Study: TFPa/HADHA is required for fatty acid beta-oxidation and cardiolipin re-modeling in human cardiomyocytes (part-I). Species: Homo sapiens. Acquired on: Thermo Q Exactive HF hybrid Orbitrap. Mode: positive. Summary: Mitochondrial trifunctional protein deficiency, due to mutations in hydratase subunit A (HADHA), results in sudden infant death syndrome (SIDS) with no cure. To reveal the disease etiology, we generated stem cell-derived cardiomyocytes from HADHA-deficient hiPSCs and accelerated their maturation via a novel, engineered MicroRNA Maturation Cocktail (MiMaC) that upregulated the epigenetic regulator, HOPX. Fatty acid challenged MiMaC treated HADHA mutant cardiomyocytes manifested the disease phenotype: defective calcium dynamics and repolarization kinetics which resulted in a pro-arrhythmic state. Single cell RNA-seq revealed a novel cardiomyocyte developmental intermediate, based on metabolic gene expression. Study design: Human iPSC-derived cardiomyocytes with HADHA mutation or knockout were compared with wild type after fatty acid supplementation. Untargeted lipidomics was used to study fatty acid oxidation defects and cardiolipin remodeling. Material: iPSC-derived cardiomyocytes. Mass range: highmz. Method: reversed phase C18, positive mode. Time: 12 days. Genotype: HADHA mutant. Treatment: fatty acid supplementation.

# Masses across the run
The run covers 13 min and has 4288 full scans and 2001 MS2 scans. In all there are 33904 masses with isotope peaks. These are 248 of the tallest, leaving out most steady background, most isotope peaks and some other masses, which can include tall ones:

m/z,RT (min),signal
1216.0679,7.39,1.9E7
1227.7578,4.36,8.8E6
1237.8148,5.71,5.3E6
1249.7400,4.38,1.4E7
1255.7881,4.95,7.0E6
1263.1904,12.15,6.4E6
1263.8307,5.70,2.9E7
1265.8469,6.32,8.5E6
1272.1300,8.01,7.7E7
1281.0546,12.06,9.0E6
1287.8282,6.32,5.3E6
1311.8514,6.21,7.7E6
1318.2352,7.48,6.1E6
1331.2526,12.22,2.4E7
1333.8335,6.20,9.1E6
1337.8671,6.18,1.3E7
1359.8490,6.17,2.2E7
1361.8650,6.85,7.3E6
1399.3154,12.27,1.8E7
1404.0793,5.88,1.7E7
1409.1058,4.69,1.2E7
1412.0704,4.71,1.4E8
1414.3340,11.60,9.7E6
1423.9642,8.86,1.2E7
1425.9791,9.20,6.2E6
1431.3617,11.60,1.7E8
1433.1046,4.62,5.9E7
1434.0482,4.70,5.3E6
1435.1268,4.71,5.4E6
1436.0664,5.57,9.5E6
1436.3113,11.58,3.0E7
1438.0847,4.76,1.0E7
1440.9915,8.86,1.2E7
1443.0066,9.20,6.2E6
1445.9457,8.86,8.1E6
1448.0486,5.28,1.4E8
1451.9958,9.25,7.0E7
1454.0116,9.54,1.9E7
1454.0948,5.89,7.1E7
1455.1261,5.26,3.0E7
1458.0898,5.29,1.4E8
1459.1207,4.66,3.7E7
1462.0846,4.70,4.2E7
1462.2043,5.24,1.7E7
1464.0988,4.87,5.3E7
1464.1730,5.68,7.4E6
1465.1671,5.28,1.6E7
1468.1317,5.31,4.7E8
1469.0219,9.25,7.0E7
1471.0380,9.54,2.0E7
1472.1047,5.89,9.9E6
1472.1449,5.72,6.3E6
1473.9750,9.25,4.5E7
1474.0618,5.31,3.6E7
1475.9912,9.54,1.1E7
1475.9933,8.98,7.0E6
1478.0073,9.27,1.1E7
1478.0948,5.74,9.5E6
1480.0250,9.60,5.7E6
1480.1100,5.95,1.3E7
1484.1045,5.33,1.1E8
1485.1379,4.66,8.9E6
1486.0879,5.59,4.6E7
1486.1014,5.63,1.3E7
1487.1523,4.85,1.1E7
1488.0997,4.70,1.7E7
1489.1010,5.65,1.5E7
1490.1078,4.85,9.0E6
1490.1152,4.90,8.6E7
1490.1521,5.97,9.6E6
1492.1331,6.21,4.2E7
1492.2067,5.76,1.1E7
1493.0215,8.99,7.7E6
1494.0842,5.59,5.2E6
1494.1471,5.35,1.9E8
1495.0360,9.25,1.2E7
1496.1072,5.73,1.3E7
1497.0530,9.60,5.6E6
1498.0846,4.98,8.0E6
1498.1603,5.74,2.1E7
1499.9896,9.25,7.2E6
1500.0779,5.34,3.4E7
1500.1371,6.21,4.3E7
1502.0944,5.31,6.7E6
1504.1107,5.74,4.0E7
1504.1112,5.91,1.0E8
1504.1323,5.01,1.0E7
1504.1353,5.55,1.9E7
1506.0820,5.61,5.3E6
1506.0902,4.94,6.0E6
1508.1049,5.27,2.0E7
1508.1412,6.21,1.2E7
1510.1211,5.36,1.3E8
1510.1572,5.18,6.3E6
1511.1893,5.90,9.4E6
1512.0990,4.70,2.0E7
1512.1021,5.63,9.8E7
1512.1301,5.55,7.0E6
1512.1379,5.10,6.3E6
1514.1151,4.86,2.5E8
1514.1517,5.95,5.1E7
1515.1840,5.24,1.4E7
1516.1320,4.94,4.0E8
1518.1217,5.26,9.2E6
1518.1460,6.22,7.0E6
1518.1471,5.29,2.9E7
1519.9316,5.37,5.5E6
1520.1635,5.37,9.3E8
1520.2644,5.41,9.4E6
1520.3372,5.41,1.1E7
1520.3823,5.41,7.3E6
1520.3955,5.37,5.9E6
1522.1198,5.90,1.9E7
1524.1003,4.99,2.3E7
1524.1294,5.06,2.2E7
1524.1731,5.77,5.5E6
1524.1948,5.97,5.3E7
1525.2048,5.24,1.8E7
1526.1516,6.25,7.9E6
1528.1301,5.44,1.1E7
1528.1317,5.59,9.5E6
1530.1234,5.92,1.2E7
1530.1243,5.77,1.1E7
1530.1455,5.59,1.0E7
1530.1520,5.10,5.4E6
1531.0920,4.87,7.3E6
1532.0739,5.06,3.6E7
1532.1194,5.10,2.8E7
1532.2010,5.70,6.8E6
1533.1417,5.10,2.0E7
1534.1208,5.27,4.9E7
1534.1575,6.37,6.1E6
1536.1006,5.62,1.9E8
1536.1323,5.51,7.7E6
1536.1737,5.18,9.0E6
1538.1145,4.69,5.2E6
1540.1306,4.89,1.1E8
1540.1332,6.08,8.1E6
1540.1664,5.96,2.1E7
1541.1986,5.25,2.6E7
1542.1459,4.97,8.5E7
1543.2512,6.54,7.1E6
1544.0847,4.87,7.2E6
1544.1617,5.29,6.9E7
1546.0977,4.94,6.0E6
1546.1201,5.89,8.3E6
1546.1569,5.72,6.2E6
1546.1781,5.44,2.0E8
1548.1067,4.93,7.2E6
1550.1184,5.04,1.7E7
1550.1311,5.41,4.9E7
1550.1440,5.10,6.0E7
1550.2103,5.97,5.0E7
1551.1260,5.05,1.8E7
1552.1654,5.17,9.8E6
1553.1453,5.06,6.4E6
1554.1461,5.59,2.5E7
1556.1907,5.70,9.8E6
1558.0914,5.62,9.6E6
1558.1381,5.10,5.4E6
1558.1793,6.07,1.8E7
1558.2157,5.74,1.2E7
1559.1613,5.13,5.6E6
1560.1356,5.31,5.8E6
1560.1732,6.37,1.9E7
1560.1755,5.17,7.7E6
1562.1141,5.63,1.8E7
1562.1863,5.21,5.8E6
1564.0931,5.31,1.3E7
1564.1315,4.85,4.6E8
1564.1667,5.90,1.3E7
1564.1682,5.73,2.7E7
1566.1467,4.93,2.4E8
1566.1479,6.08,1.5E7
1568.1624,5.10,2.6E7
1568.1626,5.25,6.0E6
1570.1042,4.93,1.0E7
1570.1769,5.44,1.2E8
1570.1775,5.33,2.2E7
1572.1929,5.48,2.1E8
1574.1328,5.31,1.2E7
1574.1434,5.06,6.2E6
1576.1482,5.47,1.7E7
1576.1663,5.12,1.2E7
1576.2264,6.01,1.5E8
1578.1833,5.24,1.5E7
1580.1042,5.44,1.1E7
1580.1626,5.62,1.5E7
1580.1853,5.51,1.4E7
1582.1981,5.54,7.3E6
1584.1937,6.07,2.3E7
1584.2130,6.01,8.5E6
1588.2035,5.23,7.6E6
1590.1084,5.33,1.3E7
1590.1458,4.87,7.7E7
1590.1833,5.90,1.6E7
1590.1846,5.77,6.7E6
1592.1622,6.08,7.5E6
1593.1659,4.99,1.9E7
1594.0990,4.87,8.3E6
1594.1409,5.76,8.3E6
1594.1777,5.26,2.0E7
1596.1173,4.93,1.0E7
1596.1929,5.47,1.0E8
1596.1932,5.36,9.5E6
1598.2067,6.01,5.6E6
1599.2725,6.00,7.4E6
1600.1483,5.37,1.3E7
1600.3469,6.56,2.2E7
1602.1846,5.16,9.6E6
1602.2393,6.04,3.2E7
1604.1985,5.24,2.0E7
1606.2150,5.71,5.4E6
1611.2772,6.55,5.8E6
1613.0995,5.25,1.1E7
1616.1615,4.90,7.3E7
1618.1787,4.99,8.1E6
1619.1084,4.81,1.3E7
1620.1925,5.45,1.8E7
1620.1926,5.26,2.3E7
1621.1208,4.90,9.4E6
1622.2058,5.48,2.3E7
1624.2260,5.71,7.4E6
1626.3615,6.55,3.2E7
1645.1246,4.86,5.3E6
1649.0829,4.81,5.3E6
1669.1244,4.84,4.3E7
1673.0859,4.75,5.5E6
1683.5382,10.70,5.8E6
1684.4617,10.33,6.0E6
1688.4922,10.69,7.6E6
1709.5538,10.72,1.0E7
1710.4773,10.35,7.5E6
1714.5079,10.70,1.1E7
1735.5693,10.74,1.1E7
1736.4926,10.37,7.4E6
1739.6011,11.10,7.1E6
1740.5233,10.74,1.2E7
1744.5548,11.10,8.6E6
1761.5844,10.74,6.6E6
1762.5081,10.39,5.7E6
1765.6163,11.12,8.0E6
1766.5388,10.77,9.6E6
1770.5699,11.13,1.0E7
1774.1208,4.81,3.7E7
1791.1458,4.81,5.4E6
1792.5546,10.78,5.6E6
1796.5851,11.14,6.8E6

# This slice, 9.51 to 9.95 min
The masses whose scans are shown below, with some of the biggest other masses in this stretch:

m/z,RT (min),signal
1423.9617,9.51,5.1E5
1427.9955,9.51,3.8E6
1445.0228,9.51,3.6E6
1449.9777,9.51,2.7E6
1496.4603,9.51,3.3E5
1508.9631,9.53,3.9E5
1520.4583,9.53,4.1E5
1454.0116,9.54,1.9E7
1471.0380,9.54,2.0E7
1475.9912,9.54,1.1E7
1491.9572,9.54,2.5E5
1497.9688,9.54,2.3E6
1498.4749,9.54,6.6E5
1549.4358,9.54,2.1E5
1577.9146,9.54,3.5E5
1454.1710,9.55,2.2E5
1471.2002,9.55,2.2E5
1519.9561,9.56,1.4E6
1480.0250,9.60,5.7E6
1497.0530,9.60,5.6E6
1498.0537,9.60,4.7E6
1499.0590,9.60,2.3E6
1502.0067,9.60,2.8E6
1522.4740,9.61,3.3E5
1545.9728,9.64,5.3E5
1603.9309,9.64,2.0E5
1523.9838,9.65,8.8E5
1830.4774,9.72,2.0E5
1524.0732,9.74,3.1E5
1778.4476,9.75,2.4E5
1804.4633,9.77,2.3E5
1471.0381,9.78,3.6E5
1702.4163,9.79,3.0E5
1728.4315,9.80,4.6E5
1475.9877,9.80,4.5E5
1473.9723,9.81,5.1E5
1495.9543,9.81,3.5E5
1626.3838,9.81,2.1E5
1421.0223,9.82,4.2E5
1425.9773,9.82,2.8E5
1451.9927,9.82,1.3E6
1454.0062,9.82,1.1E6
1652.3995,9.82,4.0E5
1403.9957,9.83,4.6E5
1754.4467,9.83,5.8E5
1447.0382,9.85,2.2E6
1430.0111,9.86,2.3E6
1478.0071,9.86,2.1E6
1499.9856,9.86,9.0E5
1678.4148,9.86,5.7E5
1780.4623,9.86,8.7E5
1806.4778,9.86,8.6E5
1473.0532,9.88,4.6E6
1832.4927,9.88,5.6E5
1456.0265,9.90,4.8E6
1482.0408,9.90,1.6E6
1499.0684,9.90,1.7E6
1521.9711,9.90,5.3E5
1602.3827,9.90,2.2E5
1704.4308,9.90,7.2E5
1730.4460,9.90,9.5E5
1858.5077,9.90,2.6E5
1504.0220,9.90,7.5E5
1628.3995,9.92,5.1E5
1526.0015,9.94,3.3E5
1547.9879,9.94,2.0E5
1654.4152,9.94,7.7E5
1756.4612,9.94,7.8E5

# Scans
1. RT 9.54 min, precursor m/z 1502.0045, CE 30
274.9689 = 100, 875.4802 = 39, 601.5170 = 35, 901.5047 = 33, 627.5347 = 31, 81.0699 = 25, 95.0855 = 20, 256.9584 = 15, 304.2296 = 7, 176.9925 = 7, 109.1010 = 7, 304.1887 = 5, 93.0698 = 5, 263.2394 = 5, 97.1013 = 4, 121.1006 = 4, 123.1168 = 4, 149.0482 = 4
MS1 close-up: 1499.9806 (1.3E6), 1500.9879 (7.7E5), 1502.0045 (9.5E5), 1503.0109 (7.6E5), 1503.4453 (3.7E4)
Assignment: Tentatively the lipid CL 74:7 (C83H148O17P2, [M+Na]+). Another ion of the same compound would help confirm this. (p = 0.68).
Assigned peaks: 81.0699 = C6H9+ | 93.0698 = C7H9+ | 95.0855 = C7H11+ | 97.1013 = C7H13+ | 109.1010 = C8H13+ | 176.9925 = C3H7NaO5P+ | 256.9584 = C3H8NaO8P2+ | 274.9689 = C3H10NaO9P2+

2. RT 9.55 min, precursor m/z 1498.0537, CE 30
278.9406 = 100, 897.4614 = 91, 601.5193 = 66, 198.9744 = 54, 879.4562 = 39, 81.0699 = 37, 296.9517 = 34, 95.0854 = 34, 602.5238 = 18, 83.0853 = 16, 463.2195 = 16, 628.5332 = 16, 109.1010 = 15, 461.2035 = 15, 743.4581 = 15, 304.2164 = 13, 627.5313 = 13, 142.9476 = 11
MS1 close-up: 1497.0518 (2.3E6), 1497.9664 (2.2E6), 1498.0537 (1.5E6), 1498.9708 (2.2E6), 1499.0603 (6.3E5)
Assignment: Best ion formula, uncertain: C83H152NO17P2+. The selected precursor is its M+1 isotope peak. (p = 0.73) The spectrum may be mixed.

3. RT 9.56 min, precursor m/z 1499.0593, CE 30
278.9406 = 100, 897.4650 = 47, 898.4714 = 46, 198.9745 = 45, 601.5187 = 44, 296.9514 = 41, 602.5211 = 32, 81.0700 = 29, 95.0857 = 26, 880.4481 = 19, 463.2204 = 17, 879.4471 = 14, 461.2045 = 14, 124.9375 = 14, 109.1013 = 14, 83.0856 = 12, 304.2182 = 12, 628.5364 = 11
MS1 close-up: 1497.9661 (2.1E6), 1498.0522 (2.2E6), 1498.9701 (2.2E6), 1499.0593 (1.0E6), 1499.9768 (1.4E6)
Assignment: Best ion formula, uncertain: C83H152NO17P2+. The selected precursor is its M+2 isotope peak. (p = 0.73) The spectrum may be mixed.

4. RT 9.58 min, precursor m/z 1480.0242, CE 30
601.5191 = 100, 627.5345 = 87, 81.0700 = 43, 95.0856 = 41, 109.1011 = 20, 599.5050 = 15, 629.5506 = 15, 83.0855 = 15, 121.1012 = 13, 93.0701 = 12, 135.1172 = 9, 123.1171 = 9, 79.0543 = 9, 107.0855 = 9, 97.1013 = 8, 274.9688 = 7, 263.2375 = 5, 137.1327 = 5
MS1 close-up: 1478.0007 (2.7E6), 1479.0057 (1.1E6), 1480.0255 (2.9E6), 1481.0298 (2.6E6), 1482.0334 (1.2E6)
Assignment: Elutes with scan 1, and together they fit one molecule, C83H148O17P2, as [M+Na]+ there and [M+H]+ here. So this ion is probably C83H149O17P2+.

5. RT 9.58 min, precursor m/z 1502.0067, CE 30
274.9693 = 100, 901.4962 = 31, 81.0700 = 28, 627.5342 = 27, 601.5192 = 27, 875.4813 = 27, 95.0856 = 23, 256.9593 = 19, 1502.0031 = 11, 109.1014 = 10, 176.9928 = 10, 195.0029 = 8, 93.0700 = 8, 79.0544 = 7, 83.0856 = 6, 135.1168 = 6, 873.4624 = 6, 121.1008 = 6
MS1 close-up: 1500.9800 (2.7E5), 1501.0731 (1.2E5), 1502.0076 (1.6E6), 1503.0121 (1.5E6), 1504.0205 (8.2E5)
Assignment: Tentatively the lipid CL 74:7 (C83H148O17P2, [M+Na]+). Another ion of the same compound would help confirm this. (p = 0.69).
Assigned peaks: 79.0544 = C6H7+ | 81.0700 = C6H9+ | 83.0856 = C6H11+ | 93.0700 = C7H9+ | 95.0856 = C7H11+ | 109.1014 = C8H13+ | 121.1008 = C9H13+ | 135.1168 = C10H15+ | 176.9928 = C3H7NaO5P+ | 195.0029 = C3H9NaO6P+ | 256.9593 = C3H8NaO8P2+ | 274.9693 = C3H10NaO9P2+ | 1502.0031 = precursor

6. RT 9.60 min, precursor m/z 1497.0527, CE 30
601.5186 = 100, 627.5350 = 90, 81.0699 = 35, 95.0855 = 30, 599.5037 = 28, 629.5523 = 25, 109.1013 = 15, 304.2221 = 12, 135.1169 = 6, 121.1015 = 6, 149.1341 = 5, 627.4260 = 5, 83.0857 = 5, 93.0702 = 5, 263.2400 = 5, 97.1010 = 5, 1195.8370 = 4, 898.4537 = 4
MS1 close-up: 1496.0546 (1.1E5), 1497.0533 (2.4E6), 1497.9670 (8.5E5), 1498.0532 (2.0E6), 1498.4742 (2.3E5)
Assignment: Comes out with scan 1, and together they fit one molecule, C83H148O17P2, as [M+Na]+ there and [M+NH4]+ here. That would make the ion C83H152NO17P2+.

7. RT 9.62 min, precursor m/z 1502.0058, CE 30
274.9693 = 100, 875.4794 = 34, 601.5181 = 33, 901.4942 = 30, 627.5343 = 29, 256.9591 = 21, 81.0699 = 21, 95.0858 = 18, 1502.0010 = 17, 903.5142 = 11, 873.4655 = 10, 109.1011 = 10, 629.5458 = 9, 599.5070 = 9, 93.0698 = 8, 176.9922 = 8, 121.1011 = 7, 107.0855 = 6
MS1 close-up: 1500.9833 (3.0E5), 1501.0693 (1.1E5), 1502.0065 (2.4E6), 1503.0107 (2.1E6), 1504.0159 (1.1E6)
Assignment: Tentatively the lipid CL 74:7 (C83H148O17P2, [M+Na]+). Another ion of the same compound would help confirm this. (p = 0.69).
Assigned peaks: 81.0699 = C6H9+ | 93.0698 = C7H9+ | 95.0858 = C7H11+ | 107.0855 = C8H11+ | 109.1011 = C8H13+ | 121.1011 = C9H13+ | 176.9922 = C3H7NaO5P+ | 256.9591 = C3H8NaO8P2+ | 274.9693 = C3H10NaO9P2+ | 1502.0010 = precursor

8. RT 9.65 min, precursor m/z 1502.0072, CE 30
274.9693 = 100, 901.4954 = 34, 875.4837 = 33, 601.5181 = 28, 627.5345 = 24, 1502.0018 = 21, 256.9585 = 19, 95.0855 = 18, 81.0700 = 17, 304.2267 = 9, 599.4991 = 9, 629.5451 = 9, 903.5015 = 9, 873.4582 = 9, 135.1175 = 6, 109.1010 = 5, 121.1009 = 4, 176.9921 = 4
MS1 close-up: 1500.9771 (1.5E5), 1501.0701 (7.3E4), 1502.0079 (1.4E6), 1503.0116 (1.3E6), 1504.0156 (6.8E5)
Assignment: Tentatively the lipid CL 74:7 (C83H148O17P2, [M+Na]+). Another ion of the same compound would help confirm this. (p = 0.69).
Assigned peaks: 81.0700 = C6H9+ | 95.0855 = C7H11+ | 109.1010 = C8H13+ | 121.1009 = C9H13+ | 135.1175 = C10H15+ | 176.9921 = C3H7NaO5P+ | 256.9585 = C3H8NaO8P2+ | 274.9693 = C3H10NaO9P2+ | 1502.0018 = precursor

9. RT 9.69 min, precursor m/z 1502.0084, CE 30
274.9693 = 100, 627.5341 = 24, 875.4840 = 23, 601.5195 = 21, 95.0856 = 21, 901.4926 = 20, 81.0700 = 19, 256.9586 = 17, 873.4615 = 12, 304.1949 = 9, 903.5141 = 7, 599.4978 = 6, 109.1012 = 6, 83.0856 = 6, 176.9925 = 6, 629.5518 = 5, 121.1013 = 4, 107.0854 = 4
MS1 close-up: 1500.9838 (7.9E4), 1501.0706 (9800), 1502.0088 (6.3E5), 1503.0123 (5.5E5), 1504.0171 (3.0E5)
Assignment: Tentatively the lipid CL 74:7 (C83H148O17P2, [M+Na]+). Another ion of the same compound would help confirm this. (p = 0.69).
Assigned peaks: 81.0700 = C6H9+ | 83.0856 = C6H11+ | 95.0856 = C7H11+ | 107.0854 = C8H11+ | 109.1012 = C8H13+ | 121.1013 = C9H13+ | 176.9925 = C3H7NaO5P+ | 256.9586 = C3H8NaO8P2+ | 274.9693 = C3H10NaO9P2+

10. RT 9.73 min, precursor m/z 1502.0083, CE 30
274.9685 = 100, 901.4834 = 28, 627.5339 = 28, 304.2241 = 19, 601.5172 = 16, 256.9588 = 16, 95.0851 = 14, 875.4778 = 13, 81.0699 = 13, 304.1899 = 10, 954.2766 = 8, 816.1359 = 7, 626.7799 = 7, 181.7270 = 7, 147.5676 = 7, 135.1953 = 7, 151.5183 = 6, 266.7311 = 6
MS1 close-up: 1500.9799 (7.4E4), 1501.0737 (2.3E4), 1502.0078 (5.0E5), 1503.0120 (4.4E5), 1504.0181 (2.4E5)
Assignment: Tentatively the lipid CL 74:7 (C83H148O17P2, [M+Na]+). Another ion of the same compound would help confirm this. (p = 0.69).
Assigned peaks: 81.0699 = C6H9+ | 95.0851 = C7H11+ | 256.9588 = C3H8NaO8P2+ | 274.9685 = C3H10NaO9P2+

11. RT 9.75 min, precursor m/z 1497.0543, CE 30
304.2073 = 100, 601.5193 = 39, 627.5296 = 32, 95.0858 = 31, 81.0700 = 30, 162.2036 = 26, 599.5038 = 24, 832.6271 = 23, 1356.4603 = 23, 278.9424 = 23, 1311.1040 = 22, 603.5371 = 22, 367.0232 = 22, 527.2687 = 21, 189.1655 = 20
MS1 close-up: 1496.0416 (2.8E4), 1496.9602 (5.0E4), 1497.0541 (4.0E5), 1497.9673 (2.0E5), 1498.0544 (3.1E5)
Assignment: This mass peaks at the same time as that of scan 1, and the two masses fit one molecule, C83H148O17P2, as [M+Na]+ there and [M+NH4]+ here. So this ion is probably C83H152NO17P2+.

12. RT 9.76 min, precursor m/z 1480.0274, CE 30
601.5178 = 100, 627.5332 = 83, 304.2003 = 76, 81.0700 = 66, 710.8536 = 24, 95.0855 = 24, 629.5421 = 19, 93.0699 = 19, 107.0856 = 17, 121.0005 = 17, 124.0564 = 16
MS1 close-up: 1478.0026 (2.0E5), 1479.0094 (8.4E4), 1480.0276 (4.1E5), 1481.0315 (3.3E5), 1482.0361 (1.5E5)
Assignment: This mass peaks at the same time as that of scan 1, and the two masses fit one molecule, C83H148O17P2, as [M+Na]+ there and [M+H]+ here. The ion is then C83H149O17P2+.

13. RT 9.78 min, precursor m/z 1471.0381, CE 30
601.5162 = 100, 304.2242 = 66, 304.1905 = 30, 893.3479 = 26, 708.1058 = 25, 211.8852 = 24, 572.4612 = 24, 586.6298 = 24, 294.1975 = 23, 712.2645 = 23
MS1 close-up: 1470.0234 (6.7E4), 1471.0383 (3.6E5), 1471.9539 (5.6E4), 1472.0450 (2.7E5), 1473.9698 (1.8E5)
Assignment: Best ion formula, uncertain: C81H150NO17P2+. Much of the strong signal is not assigned to this ion.

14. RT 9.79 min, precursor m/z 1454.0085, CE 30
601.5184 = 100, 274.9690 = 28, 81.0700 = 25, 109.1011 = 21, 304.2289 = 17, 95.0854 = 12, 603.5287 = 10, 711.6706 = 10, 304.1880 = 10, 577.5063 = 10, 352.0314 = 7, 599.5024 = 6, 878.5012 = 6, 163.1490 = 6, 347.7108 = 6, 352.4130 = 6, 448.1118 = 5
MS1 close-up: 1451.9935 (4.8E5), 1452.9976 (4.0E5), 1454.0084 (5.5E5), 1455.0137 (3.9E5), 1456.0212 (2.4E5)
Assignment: Best ion formula, uncertain: C81H147O17P2+. Much of the strong signal is not assigned to this ion.

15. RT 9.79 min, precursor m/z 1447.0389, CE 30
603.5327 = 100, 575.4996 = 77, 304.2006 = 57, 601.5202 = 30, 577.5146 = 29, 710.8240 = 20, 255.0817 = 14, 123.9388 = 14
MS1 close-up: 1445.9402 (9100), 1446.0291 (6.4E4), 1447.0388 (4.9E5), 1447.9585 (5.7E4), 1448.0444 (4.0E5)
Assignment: Composition C79H150NO17P2+; not identified further. Another ion of the same compound would help confirm this. Much of the strong signal is not assigned to this ion.

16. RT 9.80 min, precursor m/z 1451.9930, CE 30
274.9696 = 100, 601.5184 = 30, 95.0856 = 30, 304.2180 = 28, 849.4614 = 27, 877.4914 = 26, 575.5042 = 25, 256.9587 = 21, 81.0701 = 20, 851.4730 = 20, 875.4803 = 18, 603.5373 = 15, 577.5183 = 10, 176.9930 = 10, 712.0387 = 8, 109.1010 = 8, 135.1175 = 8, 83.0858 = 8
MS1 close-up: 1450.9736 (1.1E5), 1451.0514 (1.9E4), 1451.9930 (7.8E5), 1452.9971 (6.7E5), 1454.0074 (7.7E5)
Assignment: Appears at about the same time as scan 15, and together they fit one molecule, C79H146O17P2, as [M+NH4]+ there and [M+Na]+ here. That would make the ion C79H146NaO17P2+.
Assigned peaks: 81.0701 = C6H9+ | 83.0858 = C6H11+ | 95.0856 = C7H11+ | 109.1010 = C8H13+ | 135.1175 = C10H15+ | 176.9930 = C3H7NaO5P+ | 256.9587 = C3H8NaO8P2+ | 274.9696 = C3H10NaO9P2+ | 304.2180 = C23H28+•

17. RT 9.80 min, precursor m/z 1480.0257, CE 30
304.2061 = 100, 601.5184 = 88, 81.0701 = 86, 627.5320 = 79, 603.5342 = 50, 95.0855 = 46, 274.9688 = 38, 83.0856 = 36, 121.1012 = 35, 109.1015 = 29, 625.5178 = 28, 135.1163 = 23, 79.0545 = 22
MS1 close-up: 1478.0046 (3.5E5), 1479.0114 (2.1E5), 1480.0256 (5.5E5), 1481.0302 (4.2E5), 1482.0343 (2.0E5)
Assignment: This mass peaks at the same time as that of scan 1, and the two masses fit one molecule, C83H148O17P2, as [M+Na]+ there and [M+H]+ here. The ion is then C83H149O17P2+.

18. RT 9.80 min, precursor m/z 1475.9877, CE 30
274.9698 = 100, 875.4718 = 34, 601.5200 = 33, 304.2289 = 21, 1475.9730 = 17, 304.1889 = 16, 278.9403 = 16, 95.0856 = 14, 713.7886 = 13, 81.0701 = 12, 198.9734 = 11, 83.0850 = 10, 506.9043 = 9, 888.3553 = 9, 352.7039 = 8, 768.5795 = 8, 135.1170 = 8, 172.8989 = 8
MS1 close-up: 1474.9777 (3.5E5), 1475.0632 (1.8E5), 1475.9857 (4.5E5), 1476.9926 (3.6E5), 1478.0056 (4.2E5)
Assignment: Tentatively the lipid CL 72:6 (C81H146O17P2, [M+Na]+). This scan alone may not settle the call. (p = 0.54).
Assigned peaks: 81.0701 = C6H9+ | 83.0850 = C6H11+ | 95.0856 = C7H11+ | 135.1170 = C10H15+ | 274.9698 = C3H10NaO9P2+

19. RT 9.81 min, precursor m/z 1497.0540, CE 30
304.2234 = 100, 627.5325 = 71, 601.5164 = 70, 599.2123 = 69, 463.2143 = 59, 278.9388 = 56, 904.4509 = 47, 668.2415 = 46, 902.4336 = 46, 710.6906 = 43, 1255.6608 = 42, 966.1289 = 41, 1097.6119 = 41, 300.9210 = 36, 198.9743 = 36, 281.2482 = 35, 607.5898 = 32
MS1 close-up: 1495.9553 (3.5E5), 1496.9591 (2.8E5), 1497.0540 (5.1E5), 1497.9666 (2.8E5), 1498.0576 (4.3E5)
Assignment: This mass peaks at the same time as that of scan 1, and the two masses fit one molecule, C83H148O17P2, as [M+Na]+ there and [M+NH4]+ here. The ion is then C83H152NO17P2+.

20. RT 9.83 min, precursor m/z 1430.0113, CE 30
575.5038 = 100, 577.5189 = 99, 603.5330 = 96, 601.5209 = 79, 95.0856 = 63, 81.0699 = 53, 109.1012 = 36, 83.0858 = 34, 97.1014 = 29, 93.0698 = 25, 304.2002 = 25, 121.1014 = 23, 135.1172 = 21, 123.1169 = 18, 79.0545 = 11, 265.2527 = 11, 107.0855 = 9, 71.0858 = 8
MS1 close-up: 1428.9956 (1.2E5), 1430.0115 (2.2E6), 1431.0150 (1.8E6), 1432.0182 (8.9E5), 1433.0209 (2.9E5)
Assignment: Appears at about the same time as scan 16, and together they fit one molecule, C79H146O17P2, as [M+Na]+ there and [M+H]+ here. That would make the ion C79H147O17P2+.

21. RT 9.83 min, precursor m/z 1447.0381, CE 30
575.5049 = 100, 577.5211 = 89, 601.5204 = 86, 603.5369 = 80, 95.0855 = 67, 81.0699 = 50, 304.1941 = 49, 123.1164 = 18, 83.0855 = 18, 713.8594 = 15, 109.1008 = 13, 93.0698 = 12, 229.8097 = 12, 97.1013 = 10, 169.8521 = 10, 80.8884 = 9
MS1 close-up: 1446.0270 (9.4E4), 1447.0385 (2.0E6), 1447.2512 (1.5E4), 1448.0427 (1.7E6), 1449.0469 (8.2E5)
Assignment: Appears at about the same time as scan 16, and together they fit one molecule, C79H146O17P2, as [M+Na]+ there and [M+NH4]+ here. So this ion is probably C79H150NO17P2+.

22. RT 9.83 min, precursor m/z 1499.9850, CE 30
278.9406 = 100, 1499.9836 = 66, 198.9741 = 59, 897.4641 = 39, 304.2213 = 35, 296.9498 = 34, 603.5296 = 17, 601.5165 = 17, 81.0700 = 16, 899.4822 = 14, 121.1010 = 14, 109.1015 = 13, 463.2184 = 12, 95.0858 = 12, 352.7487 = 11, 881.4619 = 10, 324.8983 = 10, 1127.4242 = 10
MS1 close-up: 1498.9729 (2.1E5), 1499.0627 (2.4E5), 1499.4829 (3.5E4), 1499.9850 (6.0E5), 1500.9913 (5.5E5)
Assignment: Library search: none. No confident formula. By mass alone: 121.1010 C9H13+, 109.1015 C8H13+, 95.0858 C7H11+, 81.0700 C6H9+.

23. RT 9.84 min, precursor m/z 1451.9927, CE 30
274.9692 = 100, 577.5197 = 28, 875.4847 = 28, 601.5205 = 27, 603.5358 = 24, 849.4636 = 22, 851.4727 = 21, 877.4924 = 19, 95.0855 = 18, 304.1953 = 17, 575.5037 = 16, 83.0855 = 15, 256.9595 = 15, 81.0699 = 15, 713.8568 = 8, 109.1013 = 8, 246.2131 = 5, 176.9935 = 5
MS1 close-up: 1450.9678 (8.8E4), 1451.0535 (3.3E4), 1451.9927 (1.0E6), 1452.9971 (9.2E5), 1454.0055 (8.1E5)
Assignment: Comes out with scan 15, and the two masses fit one molecule, C79H146O17P2, as [M+NH4]+ there and [M+Na]+ here. That would make the ion C79H146NaO17P2+.

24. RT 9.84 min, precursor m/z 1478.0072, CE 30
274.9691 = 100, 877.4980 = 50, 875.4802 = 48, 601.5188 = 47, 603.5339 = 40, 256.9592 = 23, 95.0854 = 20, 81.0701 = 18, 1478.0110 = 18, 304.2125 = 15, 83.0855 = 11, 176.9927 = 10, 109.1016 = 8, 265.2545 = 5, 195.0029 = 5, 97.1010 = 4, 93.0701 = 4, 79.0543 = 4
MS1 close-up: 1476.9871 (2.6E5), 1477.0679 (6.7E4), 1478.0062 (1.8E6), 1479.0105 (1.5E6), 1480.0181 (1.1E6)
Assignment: Tentatively the lipid CL 72:5 (C81H148O17P2, [M+Na]+).

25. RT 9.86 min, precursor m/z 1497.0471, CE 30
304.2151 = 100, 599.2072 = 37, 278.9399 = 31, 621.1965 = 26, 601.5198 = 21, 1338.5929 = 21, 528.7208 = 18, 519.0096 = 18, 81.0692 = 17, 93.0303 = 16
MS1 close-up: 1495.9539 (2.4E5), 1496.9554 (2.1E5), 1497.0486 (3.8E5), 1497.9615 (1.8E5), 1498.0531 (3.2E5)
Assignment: This mass peaks at the same time as that of scan 1, and together they fit one molecule, C83H148O17P2, as [M+Na]+ there and [M+NH4]+ here. That would make the ion C83H152NO17P2+.
Assigned peaks: 81.0692 = C6H9+

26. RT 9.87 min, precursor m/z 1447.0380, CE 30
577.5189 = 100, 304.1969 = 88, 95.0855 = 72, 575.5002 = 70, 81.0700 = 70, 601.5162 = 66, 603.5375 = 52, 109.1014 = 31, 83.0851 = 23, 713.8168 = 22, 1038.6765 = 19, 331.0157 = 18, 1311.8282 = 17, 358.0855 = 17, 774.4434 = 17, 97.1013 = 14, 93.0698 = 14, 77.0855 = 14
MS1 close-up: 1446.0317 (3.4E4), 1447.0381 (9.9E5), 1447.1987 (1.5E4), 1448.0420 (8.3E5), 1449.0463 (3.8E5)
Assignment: Elutes with scan 16, and together they fit one molecule, C79H146O17P2, as [M+Na]+ there and [M+NH4]+ here. The ion is then C79H150NO17P2+.

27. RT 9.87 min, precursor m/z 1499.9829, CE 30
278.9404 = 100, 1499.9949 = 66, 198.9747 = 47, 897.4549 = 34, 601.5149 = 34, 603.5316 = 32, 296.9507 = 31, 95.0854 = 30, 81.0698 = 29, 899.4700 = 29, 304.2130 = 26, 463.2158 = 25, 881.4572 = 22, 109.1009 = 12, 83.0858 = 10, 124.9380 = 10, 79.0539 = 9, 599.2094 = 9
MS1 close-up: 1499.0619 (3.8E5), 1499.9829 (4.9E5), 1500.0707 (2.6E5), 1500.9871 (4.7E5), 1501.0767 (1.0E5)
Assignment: Comes out with scan 24, and the two masses fit one molecule, C81H148O17P2, as [M+Na]+ there and [M+2Na-H]+ here. Going by this scan only: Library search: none. No confident formula. By mass alone: 109.1009 C8H13+, 95.0854 C7H11+, 83.0858 C6H11+, 81.0698 C6H9+, 79.0539 C6H7+.

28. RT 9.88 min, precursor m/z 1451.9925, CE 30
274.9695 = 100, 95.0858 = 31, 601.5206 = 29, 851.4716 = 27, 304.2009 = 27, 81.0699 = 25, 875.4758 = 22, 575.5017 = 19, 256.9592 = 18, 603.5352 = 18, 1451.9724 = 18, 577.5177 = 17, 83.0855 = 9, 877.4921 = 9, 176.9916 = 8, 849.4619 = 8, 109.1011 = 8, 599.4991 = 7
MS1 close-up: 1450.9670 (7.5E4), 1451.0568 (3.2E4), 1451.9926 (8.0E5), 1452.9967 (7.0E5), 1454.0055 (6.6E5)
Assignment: Elutes with scan 15, and the two masses fit one molecule, C79H146O17P2, as [M+NH4]+ there and [M+Na]+ here. So this ion is probably C79H146NaO17P2+.
Assigned peaks: 81.0699 = C6H9+ | 83.0855 = C6H11+ | 95.0858 = C7H11+ | 109.1011 = C8H13+ | 176.9916 = C3H7NaO5P+ | 256.9592 = C3H8NaO8P2+ | 274.9695 = C3H10NaO9P2+

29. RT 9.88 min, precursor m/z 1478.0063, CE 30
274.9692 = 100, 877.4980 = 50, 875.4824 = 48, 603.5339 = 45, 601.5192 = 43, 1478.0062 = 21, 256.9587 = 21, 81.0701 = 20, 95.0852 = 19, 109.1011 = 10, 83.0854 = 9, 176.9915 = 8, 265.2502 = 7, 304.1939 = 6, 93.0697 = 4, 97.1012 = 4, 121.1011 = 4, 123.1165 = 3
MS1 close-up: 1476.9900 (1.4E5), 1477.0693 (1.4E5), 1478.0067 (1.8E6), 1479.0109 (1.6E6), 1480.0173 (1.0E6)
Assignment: Best ion formula, uncertain: C81H148NaO17P2+. Much of the strong signal is not assigned to this ion.

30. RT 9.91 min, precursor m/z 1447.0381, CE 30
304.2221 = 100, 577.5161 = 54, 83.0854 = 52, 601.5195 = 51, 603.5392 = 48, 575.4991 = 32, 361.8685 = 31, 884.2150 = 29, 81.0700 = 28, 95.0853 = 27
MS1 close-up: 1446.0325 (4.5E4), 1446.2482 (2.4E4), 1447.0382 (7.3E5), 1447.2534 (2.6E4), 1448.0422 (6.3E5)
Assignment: Elutes with scan 16, and together they fit one molecule, C79H146O17P2, as [M+Na]+ there and [M+NH4]+ here. That would make the ion C79H150NO17P2+.

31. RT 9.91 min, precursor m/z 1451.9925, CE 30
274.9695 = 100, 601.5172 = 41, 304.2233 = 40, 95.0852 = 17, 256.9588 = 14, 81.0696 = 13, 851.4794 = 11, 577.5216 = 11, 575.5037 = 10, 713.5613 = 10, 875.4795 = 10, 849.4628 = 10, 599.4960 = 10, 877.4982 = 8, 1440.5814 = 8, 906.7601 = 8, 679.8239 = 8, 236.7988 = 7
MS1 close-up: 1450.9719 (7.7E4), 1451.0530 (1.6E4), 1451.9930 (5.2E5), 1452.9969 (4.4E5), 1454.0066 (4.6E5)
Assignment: Comes out with scan 15, and together they fit one molecule, C79H146O17P2, as [M+NH4]+ there and [M+Na]+ here. The ion is then C79H146NaO17P2+.
Assigned peaks: 81.0696 = C6H9+ | 95.0852 = C7H11+ | 256.9588 = C3H8NaO8P2+ | 274.9695 = C3H10NaO9P2+

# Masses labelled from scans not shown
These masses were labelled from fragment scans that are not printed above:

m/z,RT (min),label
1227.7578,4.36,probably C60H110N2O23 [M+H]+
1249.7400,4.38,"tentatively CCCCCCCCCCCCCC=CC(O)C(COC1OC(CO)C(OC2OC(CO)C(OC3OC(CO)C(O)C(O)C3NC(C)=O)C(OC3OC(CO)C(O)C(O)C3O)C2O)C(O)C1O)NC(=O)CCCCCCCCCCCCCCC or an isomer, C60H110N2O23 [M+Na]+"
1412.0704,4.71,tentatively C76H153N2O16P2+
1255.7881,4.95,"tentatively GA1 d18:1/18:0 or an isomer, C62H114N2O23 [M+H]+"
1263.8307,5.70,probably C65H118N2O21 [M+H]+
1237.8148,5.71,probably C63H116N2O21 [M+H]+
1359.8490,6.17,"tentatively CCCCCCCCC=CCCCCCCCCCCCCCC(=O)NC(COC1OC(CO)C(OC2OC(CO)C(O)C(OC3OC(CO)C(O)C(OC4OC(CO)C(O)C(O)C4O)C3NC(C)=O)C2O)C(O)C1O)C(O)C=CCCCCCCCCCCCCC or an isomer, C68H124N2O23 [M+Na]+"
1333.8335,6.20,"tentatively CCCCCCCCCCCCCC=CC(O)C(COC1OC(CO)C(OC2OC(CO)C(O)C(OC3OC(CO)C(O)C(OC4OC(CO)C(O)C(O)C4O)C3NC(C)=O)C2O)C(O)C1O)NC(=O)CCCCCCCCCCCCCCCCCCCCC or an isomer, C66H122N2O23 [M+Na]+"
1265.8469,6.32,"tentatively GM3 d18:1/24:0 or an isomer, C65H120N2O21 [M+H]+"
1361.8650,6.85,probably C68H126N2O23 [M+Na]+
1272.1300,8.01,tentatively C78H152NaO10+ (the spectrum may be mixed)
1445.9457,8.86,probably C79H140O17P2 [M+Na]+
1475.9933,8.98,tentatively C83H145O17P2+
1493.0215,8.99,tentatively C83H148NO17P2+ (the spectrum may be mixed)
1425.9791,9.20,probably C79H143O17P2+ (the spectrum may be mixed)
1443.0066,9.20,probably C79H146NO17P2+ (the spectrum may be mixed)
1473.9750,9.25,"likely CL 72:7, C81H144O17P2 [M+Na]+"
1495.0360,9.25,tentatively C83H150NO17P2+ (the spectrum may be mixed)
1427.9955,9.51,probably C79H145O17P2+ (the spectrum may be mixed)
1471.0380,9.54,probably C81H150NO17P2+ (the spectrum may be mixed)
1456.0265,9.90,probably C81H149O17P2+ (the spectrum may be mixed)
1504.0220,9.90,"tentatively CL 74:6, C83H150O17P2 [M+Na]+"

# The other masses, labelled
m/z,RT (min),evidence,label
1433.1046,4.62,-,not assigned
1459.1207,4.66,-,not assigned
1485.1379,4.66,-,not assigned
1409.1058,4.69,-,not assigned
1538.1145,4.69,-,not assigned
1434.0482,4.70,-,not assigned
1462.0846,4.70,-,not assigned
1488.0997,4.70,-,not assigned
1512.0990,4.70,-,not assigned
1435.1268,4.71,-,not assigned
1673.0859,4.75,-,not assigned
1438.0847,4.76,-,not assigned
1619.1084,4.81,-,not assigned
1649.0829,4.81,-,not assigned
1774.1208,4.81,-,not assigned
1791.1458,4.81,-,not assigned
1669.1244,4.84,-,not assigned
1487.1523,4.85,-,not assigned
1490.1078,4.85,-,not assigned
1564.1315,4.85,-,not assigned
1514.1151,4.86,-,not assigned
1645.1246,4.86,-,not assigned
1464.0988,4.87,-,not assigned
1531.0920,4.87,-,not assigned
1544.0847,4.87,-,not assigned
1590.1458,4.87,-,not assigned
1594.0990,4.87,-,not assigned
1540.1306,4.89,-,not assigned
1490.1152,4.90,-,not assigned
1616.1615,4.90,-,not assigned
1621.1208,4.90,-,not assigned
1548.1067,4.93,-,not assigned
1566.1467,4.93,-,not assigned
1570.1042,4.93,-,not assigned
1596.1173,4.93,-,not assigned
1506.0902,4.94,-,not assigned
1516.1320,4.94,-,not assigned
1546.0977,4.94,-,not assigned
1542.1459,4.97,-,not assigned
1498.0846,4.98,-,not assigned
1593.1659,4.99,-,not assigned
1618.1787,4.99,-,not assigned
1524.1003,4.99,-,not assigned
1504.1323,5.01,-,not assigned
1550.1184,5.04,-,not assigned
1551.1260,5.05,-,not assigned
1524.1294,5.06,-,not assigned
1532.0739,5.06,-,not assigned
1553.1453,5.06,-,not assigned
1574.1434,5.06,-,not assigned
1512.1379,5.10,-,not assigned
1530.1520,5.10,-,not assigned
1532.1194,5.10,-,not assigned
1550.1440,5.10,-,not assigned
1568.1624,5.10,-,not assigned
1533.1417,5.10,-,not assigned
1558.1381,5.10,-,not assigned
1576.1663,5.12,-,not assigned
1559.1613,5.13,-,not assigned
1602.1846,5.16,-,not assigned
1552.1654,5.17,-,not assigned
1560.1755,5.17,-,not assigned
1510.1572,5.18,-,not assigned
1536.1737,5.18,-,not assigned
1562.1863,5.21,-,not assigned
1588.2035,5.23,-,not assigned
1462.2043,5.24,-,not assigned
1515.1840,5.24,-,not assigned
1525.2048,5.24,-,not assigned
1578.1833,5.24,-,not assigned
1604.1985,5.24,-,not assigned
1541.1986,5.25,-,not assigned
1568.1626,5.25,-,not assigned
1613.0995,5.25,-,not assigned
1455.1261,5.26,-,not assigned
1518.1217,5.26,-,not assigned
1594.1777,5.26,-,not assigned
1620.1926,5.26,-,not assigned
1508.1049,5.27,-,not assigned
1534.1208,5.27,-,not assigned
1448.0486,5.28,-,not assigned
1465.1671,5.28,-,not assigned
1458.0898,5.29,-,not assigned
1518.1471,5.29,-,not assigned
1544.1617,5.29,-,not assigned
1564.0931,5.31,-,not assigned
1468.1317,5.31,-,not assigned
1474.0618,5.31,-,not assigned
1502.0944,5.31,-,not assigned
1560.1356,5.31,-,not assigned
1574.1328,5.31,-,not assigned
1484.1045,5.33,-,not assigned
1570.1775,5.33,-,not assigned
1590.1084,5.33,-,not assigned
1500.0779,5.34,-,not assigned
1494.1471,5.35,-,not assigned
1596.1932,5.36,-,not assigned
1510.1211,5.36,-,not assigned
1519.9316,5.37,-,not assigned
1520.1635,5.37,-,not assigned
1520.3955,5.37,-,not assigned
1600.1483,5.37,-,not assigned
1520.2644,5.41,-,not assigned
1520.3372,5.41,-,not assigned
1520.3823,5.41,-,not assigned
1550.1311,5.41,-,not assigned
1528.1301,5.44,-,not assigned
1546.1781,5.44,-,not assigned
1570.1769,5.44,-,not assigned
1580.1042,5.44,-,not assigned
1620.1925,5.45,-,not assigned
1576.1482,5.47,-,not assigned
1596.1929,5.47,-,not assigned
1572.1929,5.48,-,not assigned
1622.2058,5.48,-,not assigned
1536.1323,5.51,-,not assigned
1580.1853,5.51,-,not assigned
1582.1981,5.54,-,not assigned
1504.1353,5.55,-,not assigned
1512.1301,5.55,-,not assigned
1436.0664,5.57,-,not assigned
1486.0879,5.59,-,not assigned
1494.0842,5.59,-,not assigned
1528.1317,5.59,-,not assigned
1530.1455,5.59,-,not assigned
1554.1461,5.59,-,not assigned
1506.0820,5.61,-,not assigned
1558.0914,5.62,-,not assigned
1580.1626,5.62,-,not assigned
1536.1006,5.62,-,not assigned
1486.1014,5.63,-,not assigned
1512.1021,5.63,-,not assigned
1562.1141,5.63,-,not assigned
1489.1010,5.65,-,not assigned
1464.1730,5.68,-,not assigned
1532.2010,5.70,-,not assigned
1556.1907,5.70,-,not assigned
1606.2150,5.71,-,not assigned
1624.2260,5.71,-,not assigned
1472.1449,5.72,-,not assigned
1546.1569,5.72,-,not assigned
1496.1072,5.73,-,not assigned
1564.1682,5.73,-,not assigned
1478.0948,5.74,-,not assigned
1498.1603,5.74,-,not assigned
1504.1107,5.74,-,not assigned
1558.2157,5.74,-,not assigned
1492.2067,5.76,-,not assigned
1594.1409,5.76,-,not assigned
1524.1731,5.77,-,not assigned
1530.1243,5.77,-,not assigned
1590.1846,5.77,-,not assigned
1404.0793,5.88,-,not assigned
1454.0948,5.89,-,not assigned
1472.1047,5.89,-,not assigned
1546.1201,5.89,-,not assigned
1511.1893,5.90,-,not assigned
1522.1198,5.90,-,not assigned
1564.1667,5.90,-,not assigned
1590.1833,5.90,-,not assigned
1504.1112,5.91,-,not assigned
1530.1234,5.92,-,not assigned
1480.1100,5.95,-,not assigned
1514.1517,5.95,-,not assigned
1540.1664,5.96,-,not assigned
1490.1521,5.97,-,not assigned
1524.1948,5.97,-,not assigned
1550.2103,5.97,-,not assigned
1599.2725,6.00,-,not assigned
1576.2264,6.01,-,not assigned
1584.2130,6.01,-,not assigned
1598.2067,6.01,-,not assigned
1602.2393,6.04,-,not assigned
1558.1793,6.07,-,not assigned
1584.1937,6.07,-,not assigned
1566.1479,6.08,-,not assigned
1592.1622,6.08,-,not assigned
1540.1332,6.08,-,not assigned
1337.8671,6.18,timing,probably [M+H]+ of the molecule that gives 1359.8490 (C68H124N2O23)
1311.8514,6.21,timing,probably [M+H]+ of the molecule that gives 1333.8335 (C66H122N2O23)
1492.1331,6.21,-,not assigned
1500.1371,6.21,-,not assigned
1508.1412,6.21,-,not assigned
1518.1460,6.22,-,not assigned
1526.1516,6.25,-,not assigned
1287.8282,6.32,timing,probably [M+Na]+ of the molecule that gives 1265.8469 (tentatively GM3 d18:1/24:0 or an isomer)
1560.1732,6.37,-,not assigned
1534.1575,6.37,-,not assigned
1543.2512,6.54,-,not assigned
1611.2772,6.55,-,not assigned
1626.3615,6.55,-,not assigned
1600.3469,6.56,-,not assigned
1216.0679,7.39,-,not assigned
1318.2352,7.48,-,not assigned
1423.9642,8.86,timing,probably [M+H]+ of the molecule that gives 1445.9457 (C79H140O17P2)
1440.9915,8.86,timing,probably [M+NH4]+ of the molecule that gives 1445.9457 (C79H140O17P2)
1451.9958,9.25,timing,probably [M+H]+ of the molecule that gives 1473.9750 (likely CL 72:7)
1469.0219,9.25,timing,probably [M+NH4]+ of the molecule that gives 1473.9750 (likely CL 72:7)
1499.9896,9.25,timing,probably [M+Na]+ of the molecule that gives 1495.0360 (tentatively C83H146O17P2)
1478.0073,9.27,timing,probably [M+H]+ of the molecule that gives 1495.0360 (tentatively C83H146O17P2)
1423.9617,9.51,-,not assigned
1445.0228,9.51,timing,probably [M+NH4]+ of the molecule that gives 1427.9955 (C79H144O17P2)
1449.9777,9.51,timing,probably [M+Na]+ of the molecule that gives 1427.9955 (C79H144O17P2)
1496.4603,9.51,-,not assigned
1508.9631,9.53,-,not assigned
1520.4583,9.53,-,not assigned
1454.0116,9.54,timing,probably [M+H]+ of the molecule that gives 1471.0380 (C81H146O17P2)
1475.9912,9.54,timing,probably [M+Na]+ of the molecule that gives 1471.0380 (C81H146O17P2)
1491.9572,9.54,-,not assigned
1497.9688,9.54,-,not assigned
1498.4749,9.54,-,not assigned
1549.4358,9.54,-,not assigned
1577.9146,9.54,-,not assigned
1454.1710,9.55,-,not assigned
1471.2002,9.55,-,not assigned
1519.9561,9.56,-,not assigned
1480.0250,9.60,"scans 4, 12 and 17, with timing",probably [M+H]+ of the molecule that gives 1502.0067 (tentatively CL 74:7)
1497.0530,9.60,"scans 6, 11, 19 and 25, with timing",probably [M+NH4]+ of the molecule that gives 1502.0067 (tentatively CL 74:7)
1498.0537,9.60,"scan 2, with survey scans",probably an isotope peak of 1497.0530
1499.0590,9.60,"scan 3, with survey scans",probably an isotope peak of 1497.0530
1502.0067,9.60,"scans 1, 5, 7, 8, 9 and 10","tentatively CL 74:7, C83H148O17P2 [M+Na]+"
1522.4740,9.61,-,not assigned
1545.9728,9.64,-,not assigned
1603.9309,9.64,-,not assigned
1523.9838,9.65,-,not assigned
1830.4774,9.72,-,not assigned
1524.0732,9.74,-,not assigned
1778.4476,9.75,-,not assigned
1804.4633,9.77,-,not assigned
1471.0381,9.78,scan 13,tentatively C81H150NO17P2+ (the spectrum may be mixed)
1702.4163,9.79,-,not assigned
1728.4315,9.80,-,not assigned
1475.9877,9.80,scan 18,"tentatively CL 72:6, C81H146O17P2 [M+Na]+"
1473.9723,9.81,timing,probably [M+2Na-H]+ of the molecule that gives 1451.9927 (C79H146O17P2)
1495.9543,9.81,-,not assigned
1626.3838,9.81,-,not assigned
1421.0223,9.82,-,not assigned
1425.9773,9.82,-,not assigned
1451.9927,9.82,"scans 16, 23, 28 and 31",probably C79H146O17P2 [M+Na]+
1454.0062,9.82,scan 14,tentatively C81H147O17P2+ (the spectrum may be mixed)
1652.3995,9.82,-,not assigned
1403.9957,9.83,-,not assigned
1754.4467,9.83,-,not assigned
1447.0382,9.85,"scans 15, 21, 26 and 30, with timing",probably [M+NH4]+ of the molecule that gives 1451.9927 (C79H146O17P2)
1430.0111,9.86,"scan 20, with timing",probably [M+H]+ of the molecule that gives 1451.9927 (C79H146O17P2)
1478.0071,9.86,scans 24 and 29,"tentatively CL 72:5, C81H148O17P2 [M+Na]+"
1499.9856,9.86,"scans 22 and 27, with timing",probably [M+2Na-H]+ of the molecule that gives 1478.0071 (tentatively CL 72:5)
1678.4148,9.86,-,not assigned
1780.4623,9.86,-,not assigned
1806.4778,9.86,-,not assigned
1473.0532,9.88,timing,probably [M+NH4]+ of the molecule that gives 1478.0071 (tentatively CL 72:5)
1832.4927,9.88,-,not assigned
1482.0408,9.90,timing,probably [M+H]+ of the molecule that gives 1504.0220 (tentatively CL 74:6)
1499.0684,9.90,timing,probably [M+NH4]+ of the molecule that gives 1504.0220 (tentatively CL 74:6)
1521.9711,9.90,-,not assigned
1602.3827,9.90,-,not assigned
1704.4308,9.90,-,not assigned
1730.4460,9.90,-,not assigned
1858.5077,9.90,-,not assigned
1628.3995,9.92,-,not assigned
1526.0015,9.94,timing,probably [M+2Na-H]+ of the molecule that gives 1504.0220 (tentatively CL 74:6)
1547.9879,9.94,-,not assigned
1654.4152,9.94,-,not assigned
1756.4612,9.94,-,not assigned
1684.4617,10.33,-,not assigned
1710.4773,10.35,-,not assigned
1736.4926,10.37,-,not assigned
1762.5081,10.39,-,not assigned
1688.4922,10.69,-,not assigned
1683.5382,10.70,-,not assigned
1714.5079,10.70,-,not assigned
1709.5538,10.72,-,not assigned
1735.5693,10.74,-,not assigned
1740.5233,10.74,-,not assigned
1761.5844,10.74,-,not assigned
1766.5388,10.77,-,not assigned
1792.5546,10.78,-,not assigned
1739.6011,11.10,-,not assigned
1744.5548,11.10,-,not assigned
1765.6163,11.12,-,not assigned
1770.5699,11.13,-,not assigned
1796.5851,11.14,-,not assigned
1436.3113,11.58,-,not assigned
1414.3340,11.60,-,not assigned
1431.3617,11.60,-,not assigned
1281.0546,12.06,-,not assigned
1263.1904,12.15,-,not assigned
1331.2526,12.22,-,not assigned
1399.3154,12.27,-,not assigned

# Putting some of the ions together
- At 6.17 min, 2 masses probably come from one molecule, tentatively CCCCCCCCC=CCCCCCCCCCCCCCC(=O)NC(COC1OC(CO)C(OC2OC(CO)C(O)C(OC3OC(CO)C(O)C(OC4OC(CO)C(O)C(O)C4O)C3NC(C)=O)C2O)C(O)C1O)C(O)C=CCCCCCCCCCCCCC or an isomer (C68H124N2O23): 1359.8490 [M+Na]+ and 1337.8671 [M+H]+.
- At 6.20 min, 2 masses probably come from one molecule, tentatively CCCCCCCCCCCCCC=CC(O)C(COC1OC(CO)C(OC2OC(CO)C(O)C(OC3OC(CO)C(O)C(OC4OC(CO)C(O)C(O)C4O)C3NC(C)=O)C2O)C(O)C1O)NC(=O)CCCCCCCCCCCCCCCCCCCCC or an isomer (C66H122N2O23): 1333.8335 [M+Na]+ and 1311.8514 [M+H]+.
- At 6.32 min, 2 masses probably come from one molecule, tentatively GM3 d18:1/24:0 or an isomer (C65H120N2O21): 1265.8469 [M+H]+ and 1287.8282 [M+Na]+.
- At 8.86 min, 3 masses probably come from one molecule, C79H140O17P2: 1445.9457 [M+Na]+, 1423.9642 [M+H]+ and 1440.9915 [M+NH4]+.
- At 9.25 min, 3 masses probably come from one molecule, likely CL 72:7 (C81H144O17P2): 1473.9750 [M+Na]+, 1451.9958 [M+H]+ and 1469.0219 [M+NH4]+.
- At 9.25 min, 3 masses probably come from one molecule, C83H146O17P2: 1495.0360 [M+NH4]+, 1478.0073 [M+H]+ and 1499.9896 [M+Na]+.
- At 9.51 min, 3 masses probably come from one molecule, C79H144O17P2: 1427.9955 [M+H]+, 1449.9777 [M+Na]+ and 1445.0228 [M+NH4]+.
- At 9.54 min, 3 masses probably come from one molecule, C81H146O17P2: 1471.0380 [M+NH4]+, 1454.0116 [M+H]+ and 1475.9912 [M+Na]+.
- At 9.60 min, 3 masses probably come from one molecule, tentatively CL 74:7 (C83H148O17P2): 1502.0067 [M+Na]+, 1480.0250 [M+H]+ and 1497.0530 [M+NH4]+.
- At 9.82 min, 4 masses probably come from one molecule, C79H146O17P2: 1451.9927 [M+Na]+, 1430.0111 [M+H]+, 1447.0382 [M+NH4]+ and 1473.9723 [M+2Na-H]+.
- At 9.86 min, 3 masses probably come from one molecule, tentatively CL 72:5 (C81H148O17P2): 1478.0071 [M+Na]+, 1473.0532 [M+NH4]+ and 1499.9856 [M+2Na-H]+.
- At 9.90 min, 4 masses probably come from one molecule, tentatively CL 74:6 (C83H150O17P2): 1504.0220 [M+Na]+, 1482.0408 [M+H]+, 1499.0684 [M+NH4]+ and 1526.0015 [M+2Na-H]+.